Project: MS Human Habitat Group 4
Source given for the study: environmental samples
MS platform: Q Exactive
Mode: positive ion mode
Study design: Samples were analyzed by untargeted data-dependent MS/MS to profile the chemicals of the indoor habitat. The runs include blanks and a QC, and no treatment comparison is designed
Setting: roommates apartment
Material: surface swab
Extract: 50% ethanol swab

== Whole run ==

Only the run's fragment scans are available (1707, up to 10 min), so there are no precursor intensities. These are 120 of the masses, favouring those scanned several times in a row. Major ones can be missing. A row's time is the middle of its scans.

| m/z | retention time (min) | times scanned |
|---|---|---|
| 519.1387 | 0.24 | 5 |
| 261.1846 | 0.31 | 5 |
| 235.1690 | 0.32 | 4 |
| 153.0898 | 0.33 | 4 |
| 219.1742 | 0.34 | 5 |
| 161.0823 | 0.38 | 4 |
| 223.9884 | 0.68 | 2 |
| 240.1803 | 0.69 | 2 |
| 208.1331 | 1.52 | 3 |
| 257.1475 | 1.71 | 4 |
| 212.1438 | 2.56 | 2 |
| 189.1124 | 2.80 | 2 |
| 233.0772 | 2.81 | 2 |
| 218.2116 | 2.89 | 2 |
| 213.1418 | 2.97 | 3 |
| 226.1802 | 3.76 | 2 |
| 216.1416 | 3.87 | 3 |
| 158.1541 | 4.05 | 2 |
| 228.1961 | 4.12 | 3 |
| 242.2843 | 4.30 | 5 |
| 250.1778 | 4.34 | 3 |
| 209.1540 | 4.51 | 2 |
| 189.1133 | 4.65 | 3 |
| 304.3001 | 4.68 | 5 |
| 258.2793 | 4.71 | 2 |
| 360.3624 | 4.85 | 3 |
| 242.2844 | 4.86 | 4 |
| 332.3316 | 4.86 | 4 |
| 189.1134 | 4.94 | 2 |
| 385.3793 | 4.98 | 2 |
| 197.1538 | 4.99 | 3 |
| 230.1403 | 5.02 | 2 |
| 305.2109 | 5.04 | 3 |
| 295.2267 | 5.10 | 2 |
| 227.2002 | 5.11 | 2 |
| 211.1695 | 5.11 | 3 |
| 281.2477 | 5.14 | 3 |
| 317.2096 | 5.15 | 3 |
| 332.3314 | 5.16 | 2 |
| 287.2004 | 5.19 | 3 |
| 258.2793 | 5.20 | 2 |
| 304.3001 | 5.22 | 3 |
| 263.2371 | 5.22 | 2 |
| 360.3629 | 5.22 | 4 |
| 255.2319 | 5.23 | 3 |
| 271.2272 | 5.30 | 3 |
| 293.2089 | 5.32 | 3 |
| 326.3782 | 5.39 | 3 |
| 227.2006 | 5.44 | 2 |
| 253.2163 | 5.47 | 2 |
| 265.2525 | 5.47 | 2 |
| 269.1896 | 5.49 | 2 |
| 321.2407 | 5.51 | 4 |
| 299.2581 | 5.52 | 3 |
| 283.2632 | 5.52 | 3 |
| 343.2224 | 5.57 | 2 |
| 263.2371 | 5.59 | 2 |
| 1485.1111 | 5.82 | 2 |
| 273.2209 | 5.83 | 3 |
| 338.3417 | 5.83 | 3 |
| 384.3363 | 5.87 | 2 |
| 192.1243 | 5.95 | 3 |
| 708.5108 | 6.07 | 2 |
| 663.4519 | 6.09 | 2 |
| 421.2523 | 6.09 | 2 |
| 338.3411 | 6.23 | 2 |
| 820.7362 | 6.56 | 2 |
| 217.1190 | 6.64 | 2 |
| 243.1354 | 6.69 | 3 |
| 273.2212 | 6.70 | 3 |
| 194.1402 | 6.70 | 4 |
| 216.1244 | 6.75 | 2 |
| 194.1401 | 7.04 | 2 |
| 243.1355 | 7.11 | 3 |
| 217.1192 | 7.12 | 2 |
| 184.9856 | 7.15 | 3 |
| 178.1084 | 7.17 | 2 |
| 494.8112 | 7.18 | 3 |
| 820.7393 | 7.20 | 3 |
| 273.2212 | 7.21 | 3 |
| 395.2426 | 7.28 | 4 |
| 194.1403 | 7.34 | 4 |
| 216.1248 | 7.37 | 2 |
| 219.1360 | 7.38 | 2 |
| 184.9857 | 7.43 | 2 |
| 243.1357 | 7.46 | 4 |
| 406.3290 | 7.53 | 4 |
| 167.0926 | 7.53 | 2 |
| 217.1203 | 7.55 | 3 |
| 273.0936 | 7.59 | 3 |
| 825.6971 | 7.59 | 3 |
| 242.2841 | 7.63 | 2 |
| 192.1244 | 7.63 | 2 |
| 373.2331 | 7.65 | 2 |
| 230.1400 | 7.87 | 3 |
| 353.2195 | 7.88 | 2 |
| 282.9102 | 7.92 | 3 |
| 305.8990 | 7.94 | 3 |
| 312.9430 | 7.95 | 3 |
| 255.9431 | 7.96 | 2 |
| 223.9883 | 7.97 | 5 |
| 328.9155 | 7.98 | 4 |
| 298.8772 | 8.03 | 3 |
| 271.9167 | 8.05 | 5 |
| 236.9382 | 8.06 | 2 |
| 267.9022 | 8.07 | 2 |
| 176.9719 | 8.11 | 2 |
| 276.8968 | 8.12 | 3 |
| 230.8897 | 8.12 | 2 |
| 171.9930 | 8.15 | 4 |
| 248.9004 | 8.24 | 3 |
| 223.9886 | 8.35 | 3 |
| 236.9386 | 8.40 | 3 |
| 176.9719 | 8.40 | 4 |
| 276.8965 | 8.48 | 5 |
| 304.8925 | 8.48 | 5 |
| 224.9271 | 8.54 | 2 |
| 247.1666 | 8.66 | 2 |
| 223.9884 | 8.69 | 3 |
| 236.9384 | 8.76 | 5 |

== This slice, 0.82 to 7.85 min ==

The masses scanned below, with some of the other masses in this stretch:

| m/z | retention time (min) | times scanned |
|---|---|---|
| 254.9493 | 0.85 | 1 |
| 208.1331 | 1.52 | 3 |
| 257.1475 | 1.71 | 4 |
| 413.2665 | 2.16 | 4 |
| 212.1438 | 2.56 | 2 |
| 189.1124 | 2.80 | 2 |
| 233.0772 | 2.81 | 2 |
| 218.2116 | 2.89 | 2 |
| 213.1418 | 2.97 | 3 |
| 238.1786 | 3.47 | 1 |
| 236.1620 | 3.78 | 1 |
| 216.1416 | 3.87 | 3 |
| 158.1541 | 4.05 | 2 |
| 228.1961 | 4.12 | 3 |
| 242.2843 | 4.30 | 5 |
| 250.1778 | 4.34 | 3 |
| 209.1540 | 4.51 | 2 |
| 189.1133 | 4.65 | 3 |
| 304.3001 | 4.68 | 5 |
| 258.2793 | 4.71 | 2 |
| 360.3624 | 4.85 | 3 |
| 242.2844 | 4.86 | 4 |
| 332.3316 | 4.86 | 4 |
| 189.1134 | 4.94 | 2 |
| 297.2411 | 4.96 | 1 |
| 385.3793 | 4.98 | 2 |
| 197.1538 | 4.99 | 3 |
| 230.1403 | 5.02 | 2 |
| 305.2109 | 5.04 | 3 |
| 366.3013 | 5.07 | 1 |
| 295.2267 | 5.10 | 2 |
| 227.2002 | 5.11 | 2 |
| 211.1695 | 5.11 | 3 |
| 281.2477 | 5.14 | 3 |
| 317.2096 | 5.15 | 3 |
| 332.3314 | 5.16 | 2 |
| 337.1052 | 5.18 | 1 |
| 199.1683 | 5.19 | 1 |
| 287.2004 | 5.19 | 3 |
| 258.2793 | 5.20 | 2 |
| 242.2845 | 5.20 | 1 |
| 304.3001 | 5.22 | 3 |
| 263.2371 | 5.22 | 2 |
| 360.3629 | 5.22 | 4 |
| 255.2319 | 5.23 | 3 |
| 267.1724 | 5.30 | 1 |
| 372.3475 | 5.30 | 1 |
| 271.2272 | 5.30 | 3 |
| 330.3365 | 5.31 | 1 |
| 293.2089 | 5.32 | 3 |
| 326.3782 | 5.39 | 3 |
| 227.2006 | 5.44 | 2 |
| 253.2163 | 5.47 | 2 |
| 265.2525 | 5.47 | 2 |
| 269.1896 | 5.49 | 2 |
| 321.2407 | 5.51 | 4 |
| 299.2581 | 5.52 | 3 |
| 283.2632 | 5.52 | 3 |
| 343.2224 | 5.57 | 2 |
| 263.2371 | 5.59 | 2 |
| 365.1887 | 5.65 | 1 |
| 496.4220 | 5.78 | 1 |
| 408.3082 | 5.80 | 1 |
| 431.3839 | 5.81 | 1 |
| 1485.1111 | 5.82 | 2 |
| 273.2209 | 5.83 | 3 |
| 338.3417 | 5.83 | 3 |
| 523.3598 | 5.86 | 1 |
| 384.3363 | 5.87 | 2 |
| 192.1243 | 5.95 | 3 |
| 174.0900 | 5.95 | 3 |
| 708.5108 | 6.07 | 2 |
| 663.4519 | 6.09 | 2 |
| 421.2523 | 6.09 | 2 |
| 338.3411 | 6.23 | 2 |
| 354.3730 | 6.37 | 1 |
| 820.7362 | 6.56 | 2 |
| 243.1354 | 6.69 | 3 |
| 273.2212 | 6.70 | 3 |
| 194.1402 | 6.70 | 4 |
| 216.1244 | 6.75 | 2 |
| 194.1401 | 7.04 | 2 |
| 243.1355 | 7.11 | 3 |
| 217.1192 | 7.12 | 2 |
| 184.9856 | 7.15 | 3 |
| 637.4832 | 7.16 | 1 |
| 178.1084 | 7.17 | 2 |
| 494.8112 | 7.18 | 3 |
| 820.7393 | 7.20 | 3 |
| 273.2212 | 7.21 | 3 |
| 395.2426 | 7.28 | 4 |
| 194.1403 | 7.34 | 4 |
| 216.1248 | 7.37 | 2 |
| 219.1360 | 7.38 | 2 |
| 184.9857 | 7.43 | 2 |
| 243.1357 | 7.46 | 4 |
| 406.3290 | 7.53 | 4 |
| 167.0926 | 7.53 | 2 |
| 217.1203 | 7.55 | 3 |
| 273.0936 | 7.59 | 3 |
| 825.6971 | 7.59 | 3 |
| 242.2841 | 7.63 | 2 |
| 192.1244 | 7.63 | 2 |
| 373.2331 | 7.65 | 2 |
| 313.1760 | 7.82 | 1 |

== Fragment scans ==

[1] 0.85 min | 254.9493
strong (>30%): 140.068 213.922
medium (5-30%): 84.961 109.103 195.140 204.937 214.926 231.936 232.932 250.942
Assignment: Reads as inorganic or metal-containing ion.

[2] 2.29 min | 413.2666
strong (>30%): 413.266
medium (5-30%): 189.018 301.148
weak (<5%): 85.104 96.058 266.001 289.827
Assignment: Tentatively Dioctyl Phthalate, CCCCCCCCOC(=O)c1ccccc1C(=O)OCCCCCCCC or a related isomer (C24H38O4, [M+Na]+).

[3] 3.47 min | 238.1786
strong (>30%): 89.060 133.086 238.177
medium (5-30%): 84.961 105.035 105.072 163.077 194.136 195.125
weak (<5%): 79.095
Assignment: Ion formula probably C12H25NNaO2+. This ion alone may not settle the call.

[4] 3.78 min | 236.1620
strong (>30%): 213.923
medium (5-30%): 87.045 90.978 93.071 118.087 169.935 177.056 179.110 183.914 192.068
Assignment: Reads as inorganic or metal-containing ion.

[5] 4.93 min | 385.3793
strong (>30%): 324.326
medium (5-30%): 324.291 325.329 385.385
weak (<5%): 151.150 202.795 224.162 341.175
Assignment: Ion formula probably C23H49N2O2+. A better scan would help confirm this.
Structure candidates for C23H48N2O2 [M+H]+, most likely first:
N,N-dimethyl-3-(octadecanoylamino)propan-1-amine oxide, CCCCCCCCCCCCCCCCCC(=O)NCCC[N+](C)(C)[O-], p=0.31
other, p=0.69
Fragment ions:
m/z 324.326 C21H42NO+ (loss of C2H7NO)

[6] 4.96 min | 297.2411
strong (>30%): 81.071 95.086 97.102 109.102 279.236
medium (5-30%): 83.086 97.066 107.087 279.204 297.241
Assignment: Ion formula probably C18H33O3+. A better scan would help confirm this.
Fragment ions:
m/z 81.071 C6H9+
m/z 83.086 C6H11+
m/z 95.086 C7H11+
m/z 97.066 C6H9O+
m/z 97.102 C7H13+
m/z 107.087 C8H11+
m/z 109.102 C8H13+
m/z 297.241 C18H33O3+ (precursor)

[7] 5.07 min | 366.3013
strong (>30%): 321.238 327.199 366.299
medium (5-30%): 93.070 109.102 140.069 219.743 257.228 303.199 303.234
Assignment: By mass alone: 109.102 C8H13+, 93.070 C7H9+. Formula: undetermined. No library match.

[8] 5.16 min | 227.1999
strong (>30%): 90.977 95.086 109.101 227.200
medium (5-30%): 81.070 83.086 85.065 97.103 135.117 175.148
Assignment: Likely formula C14H26O2 ([M+H]+, ion C14H27O2+).
Fragment ions:
m/z 81.070 C6H9+
m/z 83.086 C6H11+
m/z 85.065 C5H9O+
m/z 95.086 C7H11+
m/z 97.103 C7H13+
m/z 109.101 C8H13+
m/z 175.148 C13H19+
m/z 227.200 C14H27O2+ (precursor)

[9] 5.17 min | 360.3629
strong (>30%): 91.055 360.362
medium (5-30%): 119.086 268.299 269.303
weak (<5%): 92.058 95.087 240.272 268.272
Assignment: Tentatively Cetalkonium, CCCCCCCCCCCCCCCC[N+](C)(C)Cc1ccccc1 or a related isomer (C25H46N, [M]+). Class: Benzene and substituted derivatives.
Fragment ions:
m/z 91.055 C7H7+
m/z 119.086 C9H11+
m/z 268.299 C18H38N+ (loss of C7H8)
m/z 360.362 C25H46N+ (precursor)

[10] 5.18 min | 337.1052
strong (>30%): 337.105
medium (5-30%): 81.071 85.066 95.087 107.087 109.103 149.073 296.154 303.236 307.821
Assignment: Ion formula probably C18H18NaO5+. A better scan would help confirm this.

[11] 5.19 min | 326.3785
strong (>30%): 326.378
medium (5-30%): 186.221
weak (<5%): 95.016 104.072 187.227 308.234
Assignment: Likely Didecyl-dimethylammonium, CCCCCCCCCC[N+](C)(C)CCCCCCCCCC or a close isomer (C22H48N, [M]+). Class: Organonitrogen compounds.
Fragment ions:
m/z 186.221 C12H28N+
m/z 326.378 C22H48N+ (precursor)

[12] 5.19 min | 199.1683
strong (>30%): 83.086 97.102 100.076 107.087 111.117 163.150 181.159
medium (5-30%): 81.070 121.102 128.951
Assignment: Likely formula C12H22O2 ([M+H]+, ion C12H23O2+).
Fragment ions:
m/z 81.070 C6H9+
m/z 83.086 C6H11+
m/z 97.102 C7H13+
m/z 111.117 C8H15+ (loss of C4H8O2)
m/z 121.102 C9H13+
m/z 181.159 C12H21O+ (loss of H2O)

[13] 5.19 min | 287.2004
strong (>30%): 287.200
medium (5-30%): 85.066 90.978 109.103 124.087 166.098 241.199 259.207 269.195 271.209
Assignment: Ion formula probably C19H27O2+. The call may need more than this one scan.

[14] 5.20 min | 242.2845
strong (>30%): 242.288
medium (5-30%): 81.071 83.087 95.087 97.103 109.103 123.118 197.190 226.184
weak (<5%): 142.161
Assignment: Formula: undetermined. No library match.

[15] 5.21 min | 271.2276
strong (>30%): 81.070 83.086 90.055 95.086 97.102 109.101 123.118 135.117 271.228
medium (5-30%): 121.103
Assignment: Likely formula C16H30O3 ([M+H]+, ion C16H31O3+).
Fragment ions:
m/z 81.070 C6H9+
m/z 83.086 C6H11+
m/z 95.086 C7H11+
m/z 97.102 C7H13+
m/z 109.101 C8H13+
m/z 135.117 C10H15+
m/z 271.228 C16H31O3+ (precursor)

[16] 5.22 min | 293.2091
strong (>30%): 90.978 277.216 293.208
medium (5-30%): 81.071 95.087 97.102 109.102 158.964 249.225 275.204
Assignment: Appears at about the same time as scan 15, and the two masses fit one molecule, C16H30O3, as [M+H]+ there and [M+Na]+ here. Without that clue: By mass alone: 109.102 C8H13+, 97.102 C7H13+. Formula: undetermined. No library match.

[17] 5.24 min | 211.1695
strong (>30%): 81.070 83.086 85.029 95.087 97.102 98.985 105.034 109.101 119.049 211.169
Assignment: Likely formula C13H22O2 ([M+H]+, ion C13H23O2+).
Fragment ions:
m/z 81.070 C6H9+
m/z 83.086 C6H11+
m/z 85.029 C4H5O2+
m/z 97.102 C7H13+
m/z 109.101 C8H13+
m/z 211.169 C13H23O2+ (precursor)

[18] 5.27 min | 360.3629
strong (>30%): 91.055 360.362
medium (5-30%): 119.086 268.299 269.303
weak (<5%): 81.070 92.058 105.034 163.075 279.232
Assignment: Tentatively Cetalkonium, CCCCCCCCCCCCCCCC[N+](C)(C)Cc1ccccc1 or a related isomer (C25H46N, [M]+). Class: Benzene and substituted derivatives.
Fragment ions:
m/z 91.055 C7H7+
m/z 119.086 C9H11+
m/z 268.299 C18H38N+ (loss of C7H8)
m/z 360.362 C25H46N+ (precursor)

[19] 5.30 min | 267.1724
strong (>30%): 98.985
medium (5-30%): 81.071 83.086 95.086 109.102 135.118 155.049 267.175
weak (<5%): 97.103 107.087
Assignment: Likely formula C12H27O4P ([M+H]+, ion C12H28O4P+). Class: Organic phosphoric acids and derivatives.
Fragment ions:
m/z 81.071 C6H9+
m/z 83.086 C6H11+
m/z 95.086 C7H11+
m/z 98.985 H4O4P+
m/z 107.087 C8H11+
m/z 109.102 C8H13+
m/z 267.175 C12H28O4P+ (precursor)

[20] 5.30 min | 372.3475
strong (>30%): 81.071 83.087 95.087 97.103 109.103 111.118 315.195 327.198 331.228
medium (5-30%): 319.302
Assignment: Ion formula probably C22H46NO3+.
Fragment ions:
m/z 81.071 C6H9+
m/z 83.087 C6H11+
m/z 95.087 C7H11+
m/z 109.103 C8H13+
m/z 111.118 C8H15+
m/z 319.302 C22H39O+ (loss of 2 H2O + NH3)

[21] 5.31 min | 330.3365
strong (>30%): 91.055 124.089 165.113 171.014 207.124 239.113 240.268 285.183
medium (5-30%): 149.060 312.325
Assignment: By mass alone: 91.055 C7H7+. Commonly read as 91.055 (benzyl or tropylium), though other structures fit. Formula: undetermined. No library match.

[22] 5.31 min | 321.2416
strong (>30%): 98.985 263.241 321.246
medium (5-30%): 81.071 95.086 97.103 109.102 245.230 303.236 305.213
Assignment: Ion formula probably C20H33O3+. A better scan would help confirm this.
Fragment ions:
m/z 81.071 C6H9+
m/z 95.086 C7H11+
m/z 97.103 C7H13+
m/z 109.102 C8H13+
m/z 305.213 C19H29O3+ (loss of CH4)
m/z 321.246 C20H33O3+ (precursor)

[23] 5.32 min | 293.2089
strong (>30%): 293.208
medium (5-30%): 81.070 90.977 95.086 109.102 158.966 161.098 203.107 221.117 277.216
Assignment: Comes out with scan 15, and the two masses fit one molecule, C16H30O3, as [M+H]+ there and [M+Na]+ here. So this ion is probably C16H30NaO3+.
Fragment ions:
m/z 81.070 C6H9+
m/z 95.086 C7H11+
m/z 109.102 C8H13+
m/z 221.117 C11H18NaO3+ (loss of C5H12)
m/z 293.208 C16H30NaO3+ (precursor)

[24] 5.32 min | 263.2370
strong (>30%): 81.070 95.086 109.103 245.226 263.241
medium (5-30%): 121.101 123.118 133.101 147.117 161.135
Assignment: Formula candidates: C18H31O+ 0.95. Assuming C18H31O+: peaks explained: 245.226 C18H29+, 147.117 C11H15+, 133.101 C10H13+, 121.101 C9H13+, 95.086 C7H11+, 81.070 C6H9+. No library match.

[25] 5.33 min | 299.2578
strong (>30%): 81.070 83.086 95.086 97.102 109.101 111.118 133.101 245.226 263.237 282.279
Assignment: Likely formula C18H34O3 ([M+H]+, ion C18H35O3+).
Structure candidates for C18H34O3 [M+H]+, most likely first:
FA 18:1+1O, CCCCCCCCC1OC1CCCCCCCC(=O)O, p=0.30
10-Oxooctadecanoic acid, CCCCCCCCC(=O)CCCCCCCCC(=O)O, p=0.05
12-Oxooctadecanoic acid, CCCCCCC(=O)CCCCCCCCCCC(=O)O, p=0.04
other, p=0.61
Fragment ions:
m/z 81.070 C6H9+
m/z 83.086 C6H11+
m/z 95.086 C7H11+
m/z 97.102 C7H13+
m/z 109.101 C8H13+
m/z 111.118 C8H15+
m/z 133.101 C10H13+
m/z 245.226 C18H29+ (loss of 3 H2O)
m/z 263.237 C18H31O+ (loss of 2 H2O)

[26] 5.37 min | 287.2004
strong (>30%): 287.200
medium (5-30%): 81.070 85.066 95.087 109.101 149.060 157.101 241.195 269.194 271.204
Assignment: Ion formula probably C19H27O2+. May be an in-source fragment.
Fragment ions:
m/z 81.070 C6H9+
m/z 85.066 C5H9O+
m/z 95.087 C7H11+
m/z 109.101 C8H13+
m/z 149.060 C9H9O2+
m/z 157.101 C12H13+
m/z 241.195 C18H25+ (loss of CH2O2)
m/z 287.200 C19H27O2+ (precursor)

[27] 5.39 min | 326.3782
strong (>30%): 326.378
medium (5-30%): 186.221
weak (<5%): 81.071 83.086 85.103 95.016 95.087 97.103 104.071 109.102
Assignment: Composition C22H48N+; not identified further.

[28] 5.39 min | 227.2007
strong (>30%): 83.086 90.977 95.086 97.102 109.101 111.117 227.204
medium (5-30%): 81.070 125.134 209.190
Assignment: Likely formula C14H26O2 ([M+H]+, ion C14H27O2+).
Structure candidates, most likely first:
delta-Tetradecalactone, CCCCCCCCCC1CCCC(=O)O1 as [M+H]+, p=0.22
gamma-Tetradecalactone, CCCCCCCCCCC1CCC(=O)O1 as [M+H]+, p=0.07
hydroxytetradecanoate, CCCCCCCCCCCC(O)CC(=O)O as [M+H-H2O]+, p=0.06
other, p=0.65
Fragment ions:
m/z 81.070 C6H9+
m/z 83.086 C6H11+
m/z 95.086 C7H11+
m/z 97.102 C7H13+
m/z 109.101 C8H13+
m/z 111.117 C8H15+
m/z 125.134 C9H17+
m/z 209.190 C14H25O+ (loss of H2O)
m/z 227.204 C14H27O2+ (precursor)

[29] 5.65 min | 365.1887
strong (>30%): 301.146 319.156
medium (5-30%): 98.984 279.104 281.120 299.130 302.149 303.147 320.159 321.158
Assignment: Formula: undetermined. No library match.

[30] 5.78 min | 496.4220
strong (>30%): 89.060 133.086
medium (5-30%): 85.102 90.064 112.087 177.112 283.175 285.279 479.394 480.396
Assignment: Tentatively 3,6,9,12,15,18-Hexaoxadotriacontan-1-ol, CCCCCCCCCCCCCCOCCOCCOCCOCCOCCOCCO or a related isomer (C26H54O7, [M+NH4]+). Class: Organooxygen compounds.
Fragment ions:
m/z 85.102 C6H13+
m/z 283.175 C12H27O7+
m/z 479.394 C26H55O7+ (loss of NH3)

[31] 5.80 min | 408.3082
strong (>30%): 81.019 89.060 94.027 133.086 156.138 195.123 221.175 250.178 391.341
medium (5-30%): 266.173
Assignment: Ion formula probably C22H43NNaO4+.
Fragment ions:
m/z 94.027 C3H5NNaO+
m/z 156.138 C9H18NO+
m/z 221.175 C11H25O4+
m/z 250.178 C13H25NNaO2+
m/z 266.173 C13H25NNaO3+

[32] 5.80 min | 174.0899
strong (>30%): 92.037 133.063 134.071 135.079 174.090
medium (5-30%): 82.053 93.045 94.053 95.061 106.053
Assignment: By mass alone: 134.071 C7H8N3+, 95.061 C5H7N2+. Formula: undetermined. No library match.

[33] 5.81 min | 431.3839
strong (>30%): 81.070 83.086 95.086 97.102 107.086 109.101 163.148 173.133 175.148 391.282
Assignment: By mass alone: 173.133 C13H17+, 163.148 C12H19+, 109.101 C8H13+, 107.086 C8H11+, 97.102 C7H13+, 95.086 C7H11+, 83.086 C6H11+, 81.070 C6H9+. Formula: undetermined. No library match.

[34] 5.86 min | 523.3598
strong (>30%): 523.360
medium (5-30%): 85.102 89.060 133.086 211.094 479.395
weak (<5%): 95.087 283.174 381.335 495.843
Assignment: Elutes with scan 30, and together they fit one molecule, C26H54O7, as [M+NH4]+ there and [M+2Na-H]+ here. Without that clue: Ion formula probably C28H52NaO7+.
Fragment ions:
m/z 85.102 C6H13+
m/z 95.087 C7H11+
m/z 211.094 C9H16NaO4+
m/z 523.360 C28H52NaO7+ (precursor)

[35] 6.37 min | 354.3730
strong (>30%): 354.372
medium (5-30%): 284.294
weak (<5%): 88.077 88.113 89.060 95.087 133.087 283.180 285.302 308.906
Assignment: Likely formula C23H47NO ([M+H]+, ion C23H48NO+). Class: Fatty Acyls.
Structure candidates for C23H47NO [M+H]+, most likely first:
N-(3-methylbutyl)octadecanamide, CCCCCCCCCCCCCCCCCC(=O)NCCC(C)C, p=0.07
amylamine-C18:0, CCCCCCCCCCCCCCCCCC(=O)NCCCCC, p=0.05
CCCCCCCCCCCCCCCCCC(=O)NCC(C)CC (in silico), p=0.04
other, p=0.84
Fragment ions:
m/z 88.077 C4H10NO+
m/z 88.113 C5H14N+
m/z 95.087 C7H11+
m/z 284.294 C18H38NO+ (loss of C5H10)
m/z 354.372 C23H48NO+ (precursor)

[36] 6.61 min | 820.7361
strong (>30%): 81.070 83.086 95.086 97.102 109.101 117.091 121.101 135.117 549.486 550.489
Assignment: Composition C51H98NO6+; not identified further. Class: Glycerolipids.
Fragment ions:
m/z 81.070 C6H9+
m/z 83.086 C6H11+
m/z 95.086 C7H11+
m/z 97.102 C7H13+
m/z 109.101 C8H13+
m/z 117.091 C6H13O2+
m/z 121.101 C9H13+
m/z 135.117 C10H15+

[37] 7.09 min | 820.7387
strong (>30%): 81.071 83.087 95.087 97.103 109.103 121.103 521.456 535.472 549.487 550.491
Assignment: Composition C51H98NO6+; not identified further. A better scan would help confirm this. Some main peaks are unassigned, so the spectrum may be mixed.

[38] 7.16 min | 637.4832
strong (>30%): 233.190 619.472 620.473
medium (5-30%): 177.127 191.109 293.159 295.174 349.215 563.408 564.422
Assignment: Formula: undetermined. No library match.

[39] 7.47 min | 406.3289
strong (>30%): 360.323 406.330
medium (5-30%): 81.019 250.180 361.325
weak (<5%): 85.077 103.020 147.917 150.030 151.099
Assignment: Precursor loses CH2O2 to 360.323. By mass alone: 85.077 C4H9N2+. Formula: undetermined. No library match.

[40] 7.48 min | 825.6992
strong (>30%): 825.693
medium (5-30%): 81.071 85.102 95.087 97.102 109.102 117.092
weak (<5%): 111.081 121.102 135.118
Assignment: By mass alone: 135.118 C10H15+, 121.102 C9H13+, 117.092 C6H13O2+, 111.081 C7H11O+, 109.102 C8H13+, 97.102 C7H13+, 95.087 C7H11+, 85.102 C6H13+, 81.071 C6H9+. Formula: undetermined. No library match.

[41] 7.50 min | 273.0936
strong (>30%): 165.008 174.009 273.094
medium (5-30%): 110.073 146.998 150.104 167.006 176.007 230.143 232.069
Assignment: Formula: undetermined. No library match.

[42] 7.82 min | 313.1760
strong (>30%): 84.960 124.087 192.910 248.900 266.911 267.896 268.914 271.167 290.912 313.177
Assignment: Precursor loses C2H2O to 271.167. By mass alone: 124.087 C6H10N3+. Formula: undetermined. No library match.

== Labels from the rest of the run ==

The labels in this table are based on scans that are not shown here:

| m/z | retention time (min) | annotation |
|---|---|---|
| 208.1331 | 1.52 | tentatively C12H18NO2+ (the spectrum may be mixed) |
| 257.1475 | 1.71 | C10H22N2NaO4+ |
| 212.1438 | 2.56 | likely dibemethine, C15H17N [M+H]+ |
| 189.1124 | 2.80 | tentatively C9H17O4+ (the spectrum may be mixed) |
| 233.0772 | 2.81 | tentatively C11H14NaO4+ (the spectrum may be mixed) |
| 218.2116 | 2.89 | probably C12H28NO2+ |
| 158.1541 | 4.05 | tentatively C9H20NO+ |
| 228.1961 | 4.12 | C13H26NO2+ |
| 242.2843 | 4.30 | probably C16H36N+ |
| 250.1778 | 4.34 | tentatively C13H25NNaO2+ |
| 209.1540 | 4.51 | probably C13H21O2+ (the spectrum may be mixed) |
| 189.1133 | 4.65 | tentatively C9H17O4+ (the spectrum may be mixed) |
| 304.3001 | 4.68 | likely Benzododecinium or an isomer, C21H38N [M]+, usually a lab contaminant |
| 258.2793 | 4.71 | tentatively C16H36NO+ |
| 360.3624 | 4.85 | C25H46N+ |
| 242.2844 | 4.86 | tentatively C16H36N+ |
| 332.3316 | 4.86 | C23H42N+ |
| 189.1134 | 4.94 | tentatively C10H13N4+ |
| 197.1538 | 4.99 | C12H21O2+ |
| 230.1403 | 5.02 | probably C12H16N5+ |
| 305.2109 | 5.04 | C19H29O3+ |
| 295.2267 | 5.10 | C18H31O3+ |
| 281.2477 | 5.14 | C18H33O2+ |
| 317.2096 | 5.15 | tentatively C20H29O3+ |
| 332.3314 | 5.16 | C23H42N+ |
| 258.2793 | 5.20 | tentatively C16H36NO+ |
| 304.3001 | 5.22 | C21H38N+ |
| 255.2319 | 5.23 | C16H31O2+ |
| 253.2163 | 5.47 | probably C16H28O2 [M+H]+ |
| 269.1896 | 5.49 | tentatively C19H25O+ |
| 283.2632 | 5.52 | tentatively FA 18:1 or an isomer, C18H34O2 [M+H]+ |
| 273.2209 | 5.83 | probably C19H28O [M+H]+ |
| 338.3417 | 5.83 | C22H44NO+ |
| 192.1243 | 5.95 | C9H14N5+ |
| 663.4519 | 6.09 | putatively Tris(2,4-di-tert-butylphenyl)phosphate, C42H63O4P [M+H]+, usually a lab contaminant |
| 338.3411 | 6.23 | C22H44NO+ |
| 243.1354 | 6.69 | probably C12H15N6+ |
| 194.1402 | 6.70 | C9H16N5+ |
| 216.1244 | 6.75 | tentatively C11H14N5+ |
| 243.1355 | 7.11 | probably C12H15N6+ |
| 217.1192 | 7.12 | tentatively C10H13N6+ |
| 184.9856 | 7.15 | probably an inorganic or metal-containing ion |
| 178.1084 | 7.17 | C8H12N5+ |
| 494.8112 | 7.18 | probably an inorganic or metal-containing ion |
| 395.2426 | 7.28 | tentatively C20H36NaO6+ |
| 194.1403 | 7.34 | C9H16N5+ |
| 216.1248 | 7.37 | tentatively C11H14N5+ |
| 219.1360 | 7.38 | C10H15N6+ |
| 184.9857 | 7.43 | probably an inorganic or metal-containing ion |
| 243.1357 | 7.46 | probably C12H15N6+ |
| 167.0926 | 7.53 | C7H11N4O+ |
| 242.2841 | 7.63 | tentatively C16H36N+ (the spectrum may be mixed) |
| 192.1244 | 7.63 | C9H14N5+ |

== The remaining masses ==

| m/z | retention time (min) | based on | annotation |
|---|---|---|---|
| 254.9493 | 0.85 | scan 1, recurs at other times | probably an inorganic or metal-containing ion (perhaps background, or a peak's tail) |
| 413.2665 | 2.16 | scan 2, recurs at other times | tentatively Dioctyl Phthalate or an isomer, C24H38O4 [M+Na]+, usually a lab contaminant (perhaps background, or a peak's tail) |
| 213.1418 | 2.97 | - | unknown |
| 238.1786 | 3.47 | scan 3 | tentatively C12H25NNaO2+ |
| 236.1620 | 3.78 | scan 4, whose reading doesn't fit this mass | unknown |
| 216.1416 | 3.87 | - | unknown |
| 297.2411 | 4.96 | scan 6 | tentatively C18H33O3+ |
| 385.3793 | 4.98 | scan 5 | tentatively C23H49N2O2+ |
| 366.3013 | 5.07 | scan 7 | unknown |
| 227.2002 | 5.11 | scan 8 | probably C14H26O2 [M+H]+ |
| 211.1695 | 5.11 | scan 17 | probably C13H22O2 [M+H]+ |
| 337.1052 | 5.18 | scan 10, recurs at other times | tentatively C18H18NaO5+ (perhaps background, or a peak's tail) |
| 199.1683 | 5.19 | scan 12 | probably C12H22O2 [M+H]+ |
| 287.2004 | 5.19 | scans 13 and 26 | tentatively C19H27O2+ |
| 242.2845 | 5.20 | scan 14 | unknown |
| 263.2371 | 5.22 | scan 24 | unknown |
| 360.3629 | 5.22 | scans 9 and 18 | tentatively Cetalkonium or an isomer, C25H46N [M]+, usually a lab contaminant |
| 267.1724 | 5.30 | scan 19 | probably C12H27O4P [M+H]+ |
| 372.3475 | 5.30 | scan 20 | tentatively C22H46NO3+ |
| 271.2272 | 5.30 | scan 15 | probably C16H30O3 [M+H]+ |
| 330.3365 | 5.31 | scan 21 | unknown |
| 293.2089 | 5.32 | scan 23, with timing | probably [M+Na]+ of the molecule that gives 271.2272 (C16H30O3) |
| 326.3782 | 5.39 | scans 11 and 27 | likely Didecyl-dimethylammonium or an isomer, C22H48N [M]+, usually a lab contaminant |
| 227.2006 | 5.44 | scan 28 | probably C14H26O2 [M+H]+ |
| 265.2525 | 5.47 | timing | probably [M+H-H2O]+ of the molecule that gives 283.2632 (tentatively FA 18:1 or an isomer) |
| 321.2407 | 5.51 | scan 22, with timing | tentatively C20H33O3+, though it may just be [M+Na]+ of the molecule that gives 299.2581 (C18H34O3) |
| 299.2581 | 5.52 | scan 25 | probably C18H34O3 [M+H]+ |
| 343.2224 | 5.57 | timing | probably [M+2Na-H]+ of the molecule that gives 299.2581 (C18H34O3) |
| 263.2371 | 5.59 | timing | probably [M+H-2H2O]+ of the molecule that gives 299.2581 (C18H34O3) |
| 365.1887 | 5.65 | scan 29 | unknown |
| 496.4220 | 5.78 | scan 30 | tentatively 3,6,9,12,15,18-Hexaoxadotriacontan-1-ol or an isomer, C26H54O7 [M+NH4]+, usually a lab contaminant |
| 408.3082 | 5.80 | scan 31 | tentatively C22H43NNaO4+ |
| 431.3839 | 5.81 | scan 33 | unknown |
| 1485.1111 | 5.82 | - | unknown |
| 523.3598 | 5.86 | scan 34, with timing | tentatively C28H52NaO7+, though it may just be [M+2Na-H]+ of the molecule that gives 496.4220 (tentatively 3,6,9,12,15,18-Hexaoxadotriacontan-1-ol or an isomer), usually a lab contaminant |
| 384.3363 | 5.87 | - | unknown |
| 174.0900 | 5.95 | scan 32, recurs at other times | unknown (perhaps background, or a peak's tail) |
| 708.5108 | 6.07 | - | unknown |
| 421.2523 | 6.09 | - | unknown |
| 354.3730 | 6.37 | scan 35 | probably C23H47NO [M+H]+ |
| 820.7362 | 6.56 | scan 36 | C51H98NO6+ |
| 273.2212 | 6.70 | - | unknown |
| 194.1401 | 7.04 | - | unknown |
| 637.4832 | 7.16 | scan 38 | unknown |
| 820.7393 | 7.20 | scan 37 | probably C51H98NO6+ (the spectrum may be mixed) |
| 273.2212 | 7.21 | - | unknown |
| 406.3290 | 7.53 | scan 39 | unknown |
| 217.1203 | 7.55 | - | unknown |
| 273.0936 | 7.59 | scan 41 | unknown |
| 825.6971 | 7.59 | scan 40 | unknown |
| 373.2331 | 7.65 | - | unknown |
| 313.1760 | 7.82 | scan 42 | unknown |

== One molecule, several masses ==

- At 5.30 min, 2 masses probably come from one molecule, C16H30O3: 271.2272 [M+H]+ and 293.2089 [M+Na]+.
- At 5.52 min, 3 masses probably come from one molecule, C18H34O3: 299.2581 [M+H]+, 263.2371 [M+H-2H2O]+ and 343.2224 [M+2Na-H]+.
- At 5.52 min, 2 masses probably come from one molecule, tentatively FA 18:1 or an isomer (C18H34O2): 283.2632 [M+H]+ and 265.2525 [M+H-H2O]+.